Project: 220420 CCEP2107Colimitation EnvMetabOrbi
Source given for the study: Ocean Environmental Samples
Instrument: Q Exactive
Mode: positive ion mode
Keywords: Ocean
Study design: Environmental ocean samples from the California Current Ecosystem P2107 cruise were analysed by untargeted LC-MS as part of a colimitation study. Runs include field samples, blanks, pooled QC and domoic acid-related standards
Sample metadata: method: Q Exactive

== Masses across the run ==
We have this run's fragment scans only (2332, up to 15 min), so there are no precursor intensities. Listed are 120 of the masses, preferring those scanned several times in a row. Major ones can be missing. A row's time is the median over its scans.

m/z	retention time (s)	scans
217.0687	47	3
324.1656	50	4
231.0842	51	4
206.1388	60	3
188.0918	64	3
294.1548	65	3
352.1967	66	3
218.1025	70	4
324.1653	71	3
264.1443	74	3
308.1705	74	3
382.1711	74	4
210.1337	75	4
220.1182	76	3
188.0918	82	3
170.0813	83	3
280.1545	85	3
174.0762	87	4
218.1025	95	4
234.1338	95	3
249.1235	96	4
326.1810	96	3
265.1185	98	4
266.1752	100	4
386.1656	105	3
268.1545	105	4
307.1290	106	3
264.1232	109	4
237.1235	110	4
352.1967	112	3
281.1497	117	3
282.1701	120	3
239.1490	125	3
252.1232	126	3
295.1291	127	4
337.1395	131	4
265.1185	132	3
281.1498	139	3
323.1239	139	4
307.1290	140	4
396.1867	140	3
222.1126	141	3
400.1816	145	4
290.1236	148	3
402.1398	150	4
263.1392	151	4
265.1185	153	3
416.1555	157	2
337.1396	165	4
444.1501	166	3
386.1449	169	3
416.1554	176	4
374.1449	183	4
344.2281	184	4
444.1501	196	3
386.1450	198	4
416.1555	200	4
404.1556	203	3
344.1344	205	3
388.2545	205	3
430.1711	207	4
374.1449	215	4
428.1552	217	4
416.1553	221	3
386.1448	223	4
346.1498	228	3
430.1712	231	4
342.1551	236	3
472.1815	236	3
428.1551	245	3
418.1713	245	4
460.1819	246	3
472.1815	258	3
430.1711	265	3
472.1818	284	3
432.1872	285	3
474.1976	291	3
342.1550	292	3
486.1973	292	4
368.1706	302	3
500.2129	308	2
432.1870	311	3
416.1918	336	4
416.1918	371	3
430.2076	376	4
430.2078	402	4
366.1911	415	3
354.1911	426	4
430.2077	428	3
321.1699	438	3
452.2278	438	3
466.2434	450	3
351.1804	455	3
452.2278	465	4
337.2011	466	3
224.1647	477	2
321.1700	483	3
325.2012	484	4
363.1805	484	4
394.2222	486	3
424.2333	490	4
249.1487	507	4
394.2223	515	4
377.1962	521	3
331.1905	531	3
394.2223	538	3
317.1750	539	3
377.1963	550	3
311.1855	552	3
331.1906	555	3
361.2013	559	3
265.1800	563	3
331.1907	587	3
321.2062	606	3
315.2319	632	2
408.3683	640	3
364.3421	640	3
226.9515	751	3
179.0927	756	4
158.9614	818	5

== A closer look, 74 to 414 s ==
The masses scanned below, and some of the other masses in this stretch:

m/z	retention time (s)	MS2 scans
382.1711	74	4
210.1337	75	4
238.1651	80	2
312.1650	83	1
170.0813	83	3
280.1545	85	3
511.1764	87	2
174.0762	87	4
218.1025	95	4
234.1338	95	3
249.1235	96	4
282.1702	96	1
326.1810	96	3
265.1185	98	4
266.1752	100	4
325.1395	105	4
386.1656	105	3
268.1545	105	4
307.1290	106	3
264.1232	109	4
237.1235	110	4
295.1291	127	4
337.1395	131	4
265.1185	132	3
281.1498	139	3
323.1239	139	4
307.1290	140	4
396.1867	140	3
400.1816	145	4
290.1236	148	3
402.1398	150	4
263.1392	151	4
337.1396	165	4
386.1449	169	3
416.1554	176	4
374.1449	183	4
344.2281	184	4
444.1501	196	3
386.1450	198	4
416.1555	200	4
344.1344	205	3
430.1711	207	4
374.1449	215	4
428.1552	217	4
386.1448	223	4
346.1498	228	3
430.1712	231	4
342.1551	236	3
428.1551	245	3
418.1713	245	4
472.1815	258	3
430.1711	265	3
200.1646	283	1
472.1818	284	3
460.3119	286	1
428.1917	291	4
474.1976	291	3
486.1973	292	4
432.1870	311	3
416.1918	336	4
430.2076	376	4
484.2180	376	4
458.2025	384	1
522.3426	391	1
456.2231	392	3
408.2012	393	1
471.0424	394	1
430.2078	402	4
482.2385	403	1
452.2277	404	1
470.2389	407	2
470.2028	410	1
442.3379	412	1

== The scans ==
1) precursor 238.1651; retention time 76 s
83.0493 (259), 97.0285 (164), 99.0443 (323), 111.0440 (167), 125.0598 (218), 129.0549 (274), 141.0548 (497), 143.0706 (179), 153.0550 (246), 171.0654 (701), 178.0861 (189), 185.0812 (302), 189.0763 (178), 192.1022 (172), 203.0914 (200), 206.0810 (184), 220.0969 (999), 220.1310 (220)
Best ion formula, uncertain: C10H24NO5+. Another ion of the same compound would help confirm this.

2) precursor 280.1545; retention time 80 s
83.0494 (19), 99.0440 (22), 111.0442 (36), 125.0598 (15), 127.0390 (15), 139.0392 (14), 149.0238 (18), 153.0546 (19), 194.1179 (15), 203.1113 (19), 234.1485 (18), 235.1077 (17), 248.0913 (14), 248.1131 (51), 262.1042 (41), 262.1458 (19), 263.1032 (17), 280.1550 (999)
Best ion formula, uncertain: C15H22NO4+. Estimated probability 0.89.
Assigned peaks: m/z 83.0494 C5H7O+ loss of C10H15NO3; m/z 99.0440 C5H7O2+ loss of C10H15NO2; m/z 111.0442 C6H7O2+ loss of C9H15NO2; m/z 125.0598 C7H9O2+ loss of C8H13NO2; m/z 127.0390 C6H7O3+ loss of C9H15NO; m/z 139.0392 C7H7O3+ loss of C8H15NO; m/z 149.0238 C8H5O3+ loss of C7H17NO; m/z 153.0546 C8H9O3+ loss of C7H13NO; m/z 194.1179 C11H16NO2+ loss of C4H6O2; m/z 234.1485 C14H20NO2+ loss of CH2O2; m/z 280.1550 precursor

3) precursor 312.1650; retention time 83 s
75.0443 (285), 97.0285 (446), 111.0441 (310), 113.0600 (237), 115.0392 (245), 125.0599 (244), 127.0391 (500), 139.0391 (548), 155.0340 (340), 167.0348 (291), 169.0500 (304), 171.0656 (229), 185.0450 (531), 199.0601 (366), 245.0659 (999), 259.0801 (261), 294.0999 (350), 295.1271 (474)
Best ion formula, uncertain: C12H26NO8+. Another ion of the same compound would help confirm this. Estimated probability 0.74.
Assigned peaks: m/z 75.0443 C3H7O2+; m/z 97.0285 C5H5O2+; m/z 111.0441 C6H7O2+; m/z 113.0600 C6H9O2+; m/z 115.0392 C5H7O3+; m/z 125.0599 C7H9O2+; m/z 127.0391 C6H7O3+; m/z 139.0391 C7H7O3+; m/z 155.0340 C7H7O4+; m/z 167.0348 C8H7O4+; m/z 169.0500 C8H9O4+; m/z 171.0656 C8H11O4+; m/z 199.0601 C9H11O5+

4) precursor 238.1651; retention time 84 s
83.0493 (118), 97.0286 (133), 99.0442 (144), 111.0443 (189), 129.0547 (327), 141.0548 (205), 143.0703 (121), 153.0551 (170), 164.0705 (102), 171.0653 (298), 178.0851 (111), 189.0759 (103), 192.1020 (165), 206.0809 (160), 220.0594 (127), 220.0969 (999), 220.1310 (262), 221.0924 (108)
Ion formula C10H24NO5+; adduct and structure open. Another ion of the same compound would help confirm this.

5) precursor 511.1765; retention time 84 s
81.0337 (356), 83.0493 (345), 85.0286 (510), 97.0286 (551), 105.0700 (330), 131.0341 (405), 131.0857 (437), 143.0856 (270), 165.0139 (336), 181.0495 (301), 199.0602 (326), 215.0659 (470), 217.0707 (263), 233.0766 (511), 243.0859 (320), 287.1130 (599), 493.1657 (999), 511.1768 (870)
Candidate ion formulas, none certain: C19H31N2O14+ 0.69; C21H36O10PS+ 0.11. Under C19H31N2O14+: peaks explained: 493.1657 C19H29N2O13+, 287.1130 C13H19O7+, 243.0859 C11H15O6+, 233.0766 C8H13N2O6+, 217.0707 C9H13O6+, 215.0659 C8H11N2O5+, 199.0602 C9H11O5+, 181.0495 C9H9O4+, 165.0139 C3H5N2O6+, 143.0856 C11H11+, 131.0857 C10H11+, 131.0341 C5H7O4+, 105.0700 C8H9+, 97.0286 C5H5O2+, 85.0286 C4H5O2+, 83.0493 C5H7O+, 81.0337 C5H5O+. Precursor loses H2O to 493.1657.

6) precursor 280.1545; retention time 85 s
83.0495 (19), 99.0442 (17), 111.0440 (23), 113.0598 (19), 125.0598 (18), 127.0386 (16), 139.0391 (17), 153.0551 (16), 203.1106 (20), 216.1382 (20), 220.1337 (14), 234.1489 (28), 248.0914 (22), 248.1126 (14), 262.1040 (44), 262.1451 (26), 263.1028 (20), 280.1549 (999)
Ion formula C15H22NO4+; adduct and structure open. Estimated probability 0.93.
Assigned peaks: m/z 83.0495 C5H7O+ loss of C10H15NO3; m/z 99.0442 C5H7O2+ loss of C10H15NO2; m/z 111.0440 C6H7O2+ loss of C9H15NO2; m/z 113.0598 C6H9O2+ loss of C9H13NO2; m/z 125.0598 C7H9O2+ loss of C8H13NO2; m/z 127.0386 C6H7O3+ loss of C9H15NO; m/z 139.0391 C7H7O3+ loss of C8H15NO; m/z 153.0551 C8H9O3+ loss of C7H13NO; m/z 216.1382 C14H18NO+ loss of CH2O2 + H2O; m/z 220.1337 C13H18NO2+ loss of C2H4O2; m/z 234.1489 C14H20NO2+ loss of CH2O2; m/z 280.1549 precursor

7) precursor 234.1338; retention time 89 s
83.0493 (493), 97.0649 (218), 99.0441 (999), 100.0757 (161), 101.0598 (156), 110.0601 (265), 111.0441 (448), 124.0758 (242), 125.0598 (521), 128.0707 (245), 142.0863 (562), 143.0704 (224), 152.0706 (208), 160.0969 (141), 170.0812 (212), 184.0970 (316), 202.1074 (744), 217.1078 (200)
Tentatively N-(4-hydroxy-2,5-dimethoxy-6-methyloxan-3-yl)acetamide, COC1OC(C)C(OC)C(O)C1NC(C)=O or a related isomer (C10H19NO5, [M+H]+). Estimated probability 0.51. Likely class: Organooxygen compounds.
Assigned peaks: m/z 83.0493 C5H7O+ loss of C5H13NO4; m/z 97.0649 C6H9O+ loss of C4H11NO4; m/z 99.0441 C5H7O2+ loss of C5H13NO3; m/z 100.0757 C5H10NO+ loss of C5H10O4; m/z 101.0598 C5H9O2+ loss of C5H11NO3; m/z 110.0601 C6H8NO+; m/z 111.0441 C6H7O2+; m/z 124.0758 C7H10NO+; m/z 125.0598 C7H9O2+; m/z 128.0707 C6H10NO2+ loss of C4H10O3; m/z 142.0863 C7H12NO2+ loss of C3H8O3; m/z 143.0704 C7H11O3+ loss of C3H9NO2; m/z 152.0706 C8H10NO2+; m/z 160.0969 C7H14NO3+ loss of C3H6O2; m/z 170.0812 C8H12NO3+; m/z 184.0970 C9H14NO3+; m/z 202.1074 C9H16NO4+ loss of CH4O; m/z 217.1078 C10H17O5+ loss of NH3

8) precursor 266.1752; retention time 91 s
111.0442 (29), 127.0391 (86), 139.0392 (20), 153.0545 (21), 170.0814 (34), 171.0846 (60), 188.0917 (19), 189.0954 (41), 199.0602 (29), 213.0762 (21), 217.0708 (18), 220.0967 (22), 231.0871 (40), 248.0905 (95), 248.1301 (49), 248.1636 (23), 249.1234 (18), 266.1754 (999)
Best ion formula, uncertain: C15H24NO3+.

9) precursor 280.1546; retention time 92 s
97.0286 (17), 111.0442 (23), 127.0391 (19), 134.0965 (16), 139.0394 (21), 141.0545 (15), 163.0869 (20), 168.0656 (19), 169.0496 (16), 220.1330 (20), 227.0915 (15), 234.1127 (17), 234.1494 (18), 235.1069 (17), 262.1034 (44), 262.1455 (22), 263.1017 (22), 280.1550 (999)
Best ion formula, uncertain: C15H22NO4+. Estimated probability 0.89.
Assigned peaks: m/z 97.0286 C5H5O2+ loss of C10H17NO2; m/z 111.0442 C6H7O2+ loss of C9H15NO2; m/z 127.0391 C6H7O3+ loss of C9H15NO; m/z 134.0965 C9H12N+ loss of C6H10O4; m/z 139.0394 C7H7O3+ loss of C8H15NO; m/z 141.0545 C7H9O3+ loss of C8H13NO; m/z 168.0656 C8H10NO3+ loss of C7H12O; m/z 169.0496 C8H9O4+ loss of C7H13N; m/z 220.1330 C13H18NO2+ loss of C2H4O2; m/z 234.1127 C13H16NO3+ loss of C2H6O; m/z 234.1494 C14H20NO2+ loss of CH2O2; m/z 280.1550 precursor

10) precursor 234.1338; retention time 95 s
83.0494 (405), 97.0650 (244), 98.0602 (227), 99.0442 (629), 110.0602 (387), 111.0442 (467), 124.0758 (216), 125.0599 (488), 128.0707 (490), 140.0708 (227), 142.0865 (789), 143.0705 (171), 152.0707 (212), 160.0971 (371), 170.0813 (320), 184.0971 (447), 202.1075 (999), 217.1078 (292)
Tentatively N-(4-hydroxy-2,5-dimethoxy-6-methyloxan-3-yl)acetamide, COC1OC(C)C(OC)C(O)C1NC(C)=O or a related isomer (C10H19NO5, [M+H]+). Estimated probability 0.51. Likely class: Organooxygen compounds.
Assigned peaks: m/z 83.0494 C5H7O+ loss of C5H13NO4; m/z 97.0650 C6H9O+ loss of C4H11NO4; m/z 98.0602 C5H8NO+ loss of C5H12O4; m/z 99.0442 C5H7O2+ loss of C5H13NO3; m/z 110.0602 C6H8NO+; m/z 111.0442 C6H7O2+; m/z 124.0758 C7H10NO+; m/z 125.0599 C7H9O2+; m/z 128.0707 C6H10NO2+ loss of C4H10O3; m/z 140.0708 C7H10NO2+; m/z 142.0865 C7H12NO2+ loss of C3H8O3; m/z 143.0705 C7H11O3+ loss of C3H9NO2; m/z 152.0707 C8H10NO2+; m/z 160.0971 C7H14NO3+ loss of C3H6O2; m/z 170.0813 C8H12NO3+; m/z 184.0971 C9H14NO3+; m/z 202.1075 C9H16NO4+ loss of CH4O; m/z 217.1078 C10H17O5+ loss of NH3

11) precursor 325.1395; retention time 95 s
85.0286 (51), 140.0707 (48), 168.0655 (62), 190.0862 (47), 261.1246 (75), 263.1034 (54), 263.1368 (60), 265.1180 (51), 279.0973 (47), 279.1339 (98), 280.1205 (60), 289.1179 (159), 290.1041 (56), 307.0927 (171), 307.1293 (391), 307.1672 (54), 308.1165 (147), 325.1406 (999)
Ion C15H21N2O6+, likely [M+H]+ of C15H20N2O6; structure open. Estimated probability 0.86.
Assigned peaks: m/z 85.0286 C4H5O2+; m/z 140.0707 C7H10NO2+ loss of C8H11NO4; m/z 168.0655 C8H10NO3+ loss of C7H11NO3; m/z 190.0862 C11H12NO2+ loss of C4H9NO4; m/z 263.1034 C13H15N2O4+ loss of C2H6O2; m/z 265.1180 C13H17N2O4+ loss of C2H4O2; m/z 279.0973 C13H15N2O5+ loss of C2H6O; m/z 279.1339 C14H19N2O4+ loss of CH2O2; m/z 289.1179 C15H17N2O4+ loss of 2 H2O; m/z 307.1293 C15H19N2O5+ loss of H2O; m/z 325.1406 precursor

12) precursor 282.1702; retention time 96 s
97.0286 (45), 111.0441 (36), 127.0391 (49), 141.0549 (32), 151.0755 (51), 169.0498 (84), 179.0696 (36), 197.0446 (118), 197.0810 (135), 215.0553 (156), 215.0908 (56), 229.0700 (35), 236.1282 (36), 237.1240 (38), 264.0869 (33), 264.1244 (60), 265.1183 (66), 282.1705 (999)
Best ion formula, uncertain: C15H24NO4+. Estimated probability 0.52.
Assigned peaks: m/z 97.0286 C5H5O2+ loss of C10H19NO2; m/z 111.0441 C6H7O2+ loss of C9H17NO2; m/z 127.0391 C6H7O3+ loss of C9H17NO; m/z 141.0549 C7H9O3+ loss of C8H15NO; m/z 151.0755 C9H11O2+ loss of C6H13NO2; m/z 169.0498 C8H9O4+ loss of C7H15N; m/z 179.0696 C10H11O3+ loss of C5H13NO; m/z 197.0810 C10H13O4+ loss of C5H11N; m/z 236.1282 C13H18NO3+ loss of C2H6O; m/z 282.1705 precursor

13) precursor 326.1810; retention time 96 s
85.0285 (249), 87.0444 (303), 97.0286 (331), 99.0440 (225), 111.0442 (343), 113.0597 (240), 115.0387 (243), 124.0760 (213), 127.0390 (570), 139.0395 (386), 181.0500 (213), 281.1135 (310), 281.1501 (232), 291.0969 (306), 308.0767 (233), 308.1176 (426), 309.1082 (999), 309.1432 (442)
Fragments with one fitting formula: 139.0395 C7H7O3+, 124.0760 C7H10NO+, 115.0387 C5H7O3+, 113.0597 C6H9O2+, 111.0442 C6H7O2+, 99.0440 C5H7O2+, 97.0286 C5H5O2+, 87.0444 C4H7O2+, 85.0285 C4H5O2+.

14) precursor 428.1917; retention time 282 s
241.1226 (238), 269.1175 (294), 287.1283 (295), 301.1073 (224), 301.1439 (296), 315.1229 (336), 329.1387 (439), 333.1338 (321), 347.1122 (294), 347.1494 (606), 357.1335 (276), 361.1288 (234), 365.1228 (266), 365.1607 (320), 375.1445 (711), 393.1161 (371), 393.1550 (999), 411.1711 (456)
Ion C20H30NO9+, likely [M+NH4]+ of C20H26O9; structure open. Estimated probability 0.99.
Assigned peaks: m/z 269.1175 C17H17O3+; m/z 287.1283 C17H19O4+; m/z 301.1073 C17H17O5+; m/z 301.1439 C18H21O4+; m/z 315.1229 C18H19O5+; m/z 329.1387 C19H21O5+; m/z 333.1338 C18H21O6+; m/z 347.1122 C18H19O7+; m/z 347.1494 C19H23O6+; m/z 357.1335 C20H21O6+; m/z 361.1288 C19H21O7+; m/z 365.1228 C18H21O8+; m/z 365.1607 C19H25O7+ loss of CH5NO2; m/z 375.1445 C20H23O7+ loss of 2 H2O + NH3; m/z 393.1550 C20H25O8+ loss of H2O + NH3

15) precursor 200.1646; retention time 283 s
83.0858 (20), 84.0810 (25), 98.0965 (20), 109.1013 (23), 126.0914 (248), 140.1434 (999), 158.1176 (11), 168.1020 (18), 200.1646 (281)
Ion formula C11H22NO2+; adduct and structure open. Estimated probability 0.99.
Assigned peaks: m/z 126.0914 C7H12NO+ loss of C4H10O; m/z 140.1434 C9H18N+ loss of C2H4O2; m/z 200.1646 precursor

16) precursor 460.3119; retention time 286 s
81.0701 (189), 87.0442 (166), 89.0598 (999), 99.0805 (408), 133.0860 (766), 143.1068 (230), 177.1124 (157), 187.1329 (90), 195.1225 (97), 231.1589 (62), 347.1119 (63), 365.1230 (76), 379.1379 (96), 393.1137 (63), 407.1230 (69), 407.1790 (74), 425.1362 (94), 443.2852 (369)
Ion C20H46NO10+, likely [M+NH4]+ of C20H42O10; structure open. Estimated probability 0.98.
Assigned peaks: m/z 81.0701 C6H9+; m/z 87.0442 C4H7O2+; m/z 89.0598 C4H9O2+; m/z 99.0805 C6H11O+; m/z 133.0860 C6H13O3+; m/z 143.1068 C8H15O2+; m/z 177.1124 C8H17O4+; m/z 187.1329 C10H19O3+; m/z 195.1225 C8H19O5+; m/z 231.1589 C12H23O4+; m/z 443.2852 C20H43O10+ loss of NH3

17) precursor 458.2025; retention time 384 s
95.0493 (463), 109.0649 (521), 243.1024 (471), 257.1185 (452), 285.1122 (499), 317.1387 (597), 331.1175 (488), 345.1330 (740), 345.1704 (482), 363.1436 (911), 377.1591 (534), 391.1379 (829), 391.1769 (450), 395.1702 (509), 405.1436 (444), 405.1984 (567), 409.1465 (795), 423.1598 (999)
Ion C21H32NO10+, likely [M+NH4]+ of C21H28O10; structure open. Estimated probability 0.96.
Assigned peaks: m/z 95.0493 C6H7O+; m/z 109.0649 C7H9O+; m/z 243.1024 C15H15O3+; m/z 317.1387 C18H21O5+; m/z 331.1175 C18H19O6+; m/z 345.1330 C19H21O6+; m/z 345.1704 C20H25O5+; m/z 363.1436 C19H23O7+; m/z 377.1591 C20H25O7+; m/z 391.1379 C20H23O8+; m/z 395.1702 C20H27O8+ loss of CH5NO2

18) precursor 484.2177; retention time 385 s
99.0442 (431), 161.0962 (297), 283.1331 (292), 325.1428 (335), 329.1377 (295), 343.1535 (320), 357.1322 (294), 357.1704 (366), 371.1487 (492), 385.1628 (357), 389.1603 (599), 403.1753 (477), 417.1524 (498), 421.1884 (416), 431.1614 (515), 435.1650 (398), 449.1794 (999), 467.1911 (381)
Ion C23H34NO10+, likely [M+NH4]+ of C23H30O10; structure open. Estimated probability 0.95.
Assigned peaks: m/z 99.0442 C5H7O2+; m/z 161.0962 C11H13O+; m/z 325.1428 C20H21O4+; m/z 343.1535 C20H23O5+; m/z 357.1704 C21H25O5+; m/z 371.1487 C21H23O6+; m/z 389.1603 C21H25O7+; m/z 403.1753 C22H27O7+; m/z 435.1650 C22H27O9+; m/z 467.1911 C23H31O10+ loss of NH3

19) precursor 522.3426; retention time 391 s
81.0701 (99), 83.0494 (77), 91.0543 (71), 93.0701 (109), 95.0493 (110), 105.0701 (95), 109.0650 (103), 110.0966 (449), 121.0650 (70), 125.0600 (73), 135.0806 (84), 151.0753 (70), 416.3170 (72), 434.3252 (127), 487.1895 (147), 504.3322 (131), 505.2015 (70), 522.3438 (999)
Best ion formula, uncertain: C29H48NO7+. Estimated probability 0.79.
Assigned peaks: m/z 81.0701 C6H9+; m/z 83.0494 C5H7O+; m/z 91.0543 C7H7+; m/z 93.0701 C7H9+; m/z 95.0493 C6H7O+; m/z 105.0701 C8H9+; m/z 109.0650 C7H9O+; m/z 110.0966 C7H12N+; m/z 121.0650 C8H9O+; m/z 125.0600 C7H9O2+; m/z 135.0806 C9H11O+; m/z 151.0753 C9H11O2+; m/z 416.3170 C26H42NO3+ loss of C3H6O4; m/z 504.3322 C29H46NO6+ loss of H2O; m/z 522.3438 precursor

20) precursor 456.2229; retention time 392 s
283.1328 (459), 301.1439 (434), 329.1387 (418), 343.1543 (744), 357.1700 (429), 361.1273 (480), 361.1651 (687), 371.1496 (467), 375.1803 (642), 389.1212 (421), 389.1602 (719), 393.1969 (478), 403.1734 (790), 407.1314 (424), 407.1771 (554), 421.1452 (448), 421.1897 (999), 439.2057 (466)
Ion C22H34NO9+, likely [M+NH4]+ of C22H30O9; structure open. Estimated probability 0.95.
Assigned peaks: m/z 329.1387 C19H21O5+; m/z 343.1543 C20H23O5+; m/z 357.1700 C21H25O5+; m/z 361.1651 C20H25O6+; m/z 371.1496 C21H23O6+; m/z 375.1803 C21H27O6+; m/z 389.1602 C21H25O7+

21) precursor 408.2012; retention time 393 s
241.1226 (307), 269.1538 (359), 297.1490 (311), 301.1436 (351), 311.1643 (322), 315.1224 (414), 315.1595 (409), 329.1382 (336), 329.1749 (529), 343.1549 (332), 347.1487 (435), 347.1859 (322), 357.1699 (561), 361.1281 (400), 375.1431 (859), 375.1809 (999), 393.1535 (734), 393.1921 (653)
Likely metal adduct ion. Estimated probability 0.80.

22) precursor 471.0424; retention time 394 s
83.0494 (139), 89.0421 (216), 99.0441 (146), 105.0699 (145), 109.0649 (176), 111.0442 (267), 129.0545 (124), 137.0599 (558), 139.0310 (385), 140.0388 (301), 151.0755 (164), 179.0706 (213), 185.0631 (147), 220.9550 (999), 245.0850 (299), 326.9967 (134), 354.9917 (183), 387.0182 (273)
Fragments with one fitting formula: 151.0755 C9H11O2+, 137.0599 C8H9O2+, 129.0545 C6H9O3+, 111.0442 C6H7O2+, 109.0649 C7H9O+, 105.0699 C8H9+, 99.0441 C5H7O2+, 83.0494 C5H7O+.

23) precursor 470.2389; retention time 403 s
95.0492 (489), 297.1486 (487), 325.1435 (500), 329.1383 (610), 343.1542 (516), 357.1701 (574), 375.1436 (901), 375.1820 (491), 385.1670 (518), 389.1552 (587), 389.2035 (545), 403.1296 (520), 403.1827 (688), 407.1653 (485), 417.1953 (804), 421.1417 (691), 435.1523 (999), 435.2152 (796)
Ion C23H36NO9+, likely [M+NH4]+ of C23H32O9; structure open.

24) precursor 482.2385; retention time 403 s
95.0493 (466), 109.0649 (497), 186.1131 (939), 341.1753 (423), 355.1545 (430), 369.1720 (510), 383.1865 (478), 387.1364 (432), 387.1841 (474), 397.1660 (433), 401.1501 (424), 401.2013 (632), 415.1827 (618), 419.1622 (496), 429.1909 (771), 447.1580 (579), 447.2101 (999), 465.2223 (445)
Ion formula C24H36NO9+; adduct and structure open. A better scan would help confirm this. Estimated probability 0.97.
Assigned peaks: m/z 95.0493 C6H7O+; m/z 109.0649 C7H9O+; m/z 186.1131 C9H16NO3+; m/z 341.1753 C21H25O4+; m/z 355.1545 C21H23O5+; m/z 383.1865 C23H27O5+; m/z 397.1660 C23H25O6+; m/z 429.1909 C24H29O7+ loss of 2 H2O + NH3

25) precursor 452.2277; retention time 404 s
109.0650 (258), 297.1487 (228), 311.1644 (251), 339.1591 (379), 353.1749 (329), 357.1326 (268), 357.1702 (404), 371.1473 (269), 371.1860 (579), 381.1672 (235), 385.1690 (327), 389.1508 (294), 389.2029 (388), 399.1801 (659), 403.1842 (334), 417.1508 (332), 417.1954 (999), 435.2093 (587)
Ion C23H34NO8+, likely [M+NH4]+ of C23H30O8; structure open. Estimated probability 0.95.
Assigned peaks: m/z 109.0650 C7H9O+; m/z 311.1644 C20H23O3+; m/z 339.1591 C21H23O4+; m/z 353.1749 C22H25O4+; m/z 357.1326 C20H21O6+; m/z 357.1702 C21H25O5+; m/z 371.1860 C22H27O5+; m/z 399.1801 C23H27O6+ loss of 2 H2O + NH3

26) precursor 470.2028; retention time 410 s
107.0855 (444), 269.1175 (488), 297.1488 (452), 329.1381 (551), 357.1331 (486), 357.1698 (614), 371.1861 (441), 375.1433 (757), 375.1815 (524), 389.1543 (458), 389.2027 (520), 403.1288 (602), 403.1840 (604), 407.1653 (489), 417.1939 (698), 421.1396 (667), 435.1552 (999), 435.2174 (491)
Ion formula C22H32NO10+; adduct and structure open. Estimated probability 0.97.
Assigned peaks: m/z 107.0855 C8H11+; m/z 297.1488 C19H21O3+; m/z 329.1381 C19H21O5+; m/z 357.1331 C20H21O6+; m/z 357.1698 C21H25O5+; m/z 375.1433 C20H23O7+; m/z 375.1815 C21H27O6+ loss of CH5NO4; m/z 403.1840 C18H29NO9+•

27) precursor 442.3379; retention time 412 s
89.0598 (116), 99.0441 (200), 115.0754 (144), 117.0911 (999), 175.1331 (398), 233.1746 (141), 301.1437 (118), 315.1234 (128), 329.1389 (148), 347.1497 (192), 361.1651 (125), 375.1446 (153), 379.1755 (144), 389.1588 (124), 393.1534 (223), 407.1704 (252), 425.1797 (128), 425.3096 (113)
Likely PPG (7), CC(O)COC(C)COC(C)COC(C)COC(C)COC(C)COC(C)CO or a close isomer (C21H44O8, [M+NH4]+). Some main peaks are unassigned, so the spectrum may be mixed.

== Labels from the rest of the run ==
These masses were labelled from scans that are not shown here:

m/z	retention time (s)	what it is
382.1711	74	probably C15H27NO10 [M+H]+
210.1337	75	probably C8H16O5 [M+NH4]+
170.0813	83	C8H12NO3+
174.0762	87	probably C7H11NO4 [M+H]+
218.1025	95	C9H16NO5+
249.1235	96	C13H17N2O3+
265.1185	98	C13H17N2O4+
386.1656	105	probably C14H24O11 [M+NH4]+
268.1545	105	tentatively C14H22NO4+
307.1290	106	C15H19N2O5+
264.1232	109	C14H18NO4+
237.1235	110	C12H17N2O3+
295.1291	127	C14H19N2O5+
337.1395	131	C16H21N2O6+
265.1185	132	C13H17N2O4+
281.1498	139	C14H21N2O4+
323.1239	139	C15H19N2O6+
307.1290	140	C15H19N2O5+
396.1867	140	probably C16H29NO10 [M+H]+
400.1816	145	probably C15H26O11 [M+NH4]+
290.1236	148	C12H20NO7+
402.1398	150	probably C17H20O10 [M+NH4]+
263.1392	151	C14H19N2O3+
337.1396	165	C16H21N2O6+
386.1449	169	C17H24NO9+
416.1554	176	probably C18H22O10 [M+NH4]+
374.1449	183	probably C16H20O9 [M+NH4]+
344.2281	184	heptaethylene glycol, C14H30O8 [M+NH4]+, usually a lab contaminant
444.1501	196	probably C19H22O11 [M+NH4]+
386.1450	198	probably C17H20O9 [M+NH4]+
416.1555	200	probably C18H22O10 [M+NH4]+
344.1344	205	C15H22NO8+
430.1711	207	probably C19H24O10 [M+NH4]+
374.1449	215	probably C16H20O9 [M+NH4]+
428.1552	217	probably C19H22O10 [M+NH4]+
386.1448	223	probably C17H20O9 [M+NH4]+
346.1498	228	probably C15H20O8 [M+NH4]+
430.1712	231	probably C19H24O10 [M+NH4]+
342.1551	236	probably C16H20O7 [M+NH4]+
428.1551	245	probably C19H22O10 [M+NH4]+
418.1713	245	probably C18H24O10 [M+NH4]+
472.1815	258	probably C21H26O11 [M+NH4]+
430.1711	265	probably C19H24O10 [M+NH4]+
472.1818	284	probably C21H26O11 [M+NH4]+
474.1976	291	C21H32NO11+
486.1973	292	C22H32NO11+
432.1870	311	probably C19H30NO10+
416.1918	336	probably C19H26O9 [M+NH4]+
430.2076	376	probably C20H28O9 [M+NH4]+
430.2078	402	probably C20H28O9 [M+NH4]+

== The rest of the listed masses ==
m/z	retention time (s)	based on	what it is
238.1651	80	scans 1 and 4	tentatively C10H24NO5+
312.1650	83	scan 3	tentatively C12H26NO8+
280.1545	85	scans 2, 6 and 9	tentatively C15H22NO4+
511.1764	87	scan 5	unknown
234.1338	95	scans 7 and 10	tentatively N-(4-hydroxy-2,5-dimethoxy-6-methyloxan-3-yl)acetamide or an isomer, C10H19NO5 [M+H]+
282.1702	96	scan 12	tentatively C15H24NO4+
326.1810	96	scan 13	unknown
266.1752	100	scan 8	tentatively C15H24NO3+
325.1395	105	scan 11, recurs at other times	probably C15H20N2O6 [M+H]+ (perhaps background, or a peak's tail)
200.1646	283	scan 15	C11H22NO2+
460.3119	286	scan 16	probably C20H42O10 [M+NH4]+, in a PEG-type series, so probably a contaminant
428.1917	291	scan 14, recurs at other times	probably C20H26O9 [M+NH4]+ (perhaps background, or a peak's tail)
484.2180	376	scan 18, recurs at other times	probably C23H30O10 [M+NH4]+ (perhaps background, or a peak's tail)
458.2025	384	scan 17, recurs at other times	probably C21H28O10 [M+NH4]+ (perhaps background, or a peak's tail)
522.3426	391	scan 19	tentatively C29H48NO7+
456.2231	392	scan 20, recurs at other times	probably C22H30O9 [M+NH4]+ (perhaps background, or a peak's tail)
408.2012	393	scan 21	probably a metal adduct ion
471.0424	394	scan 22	unknown
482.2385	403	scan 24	probably C24H36NO9+
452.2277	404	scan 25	probably C23H30O8 [M+NH4]+
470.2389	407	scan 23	probably C23H32O9 [M+NH4]+
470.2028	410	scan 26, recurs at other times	C22H32NO10+ (perhaps background, or a peak's tail)
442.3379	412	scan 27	likely PPG (7) or an isomer, C21H44O8 [M+NH4]+ (the spectrum may be mixed), usually a lab contaminant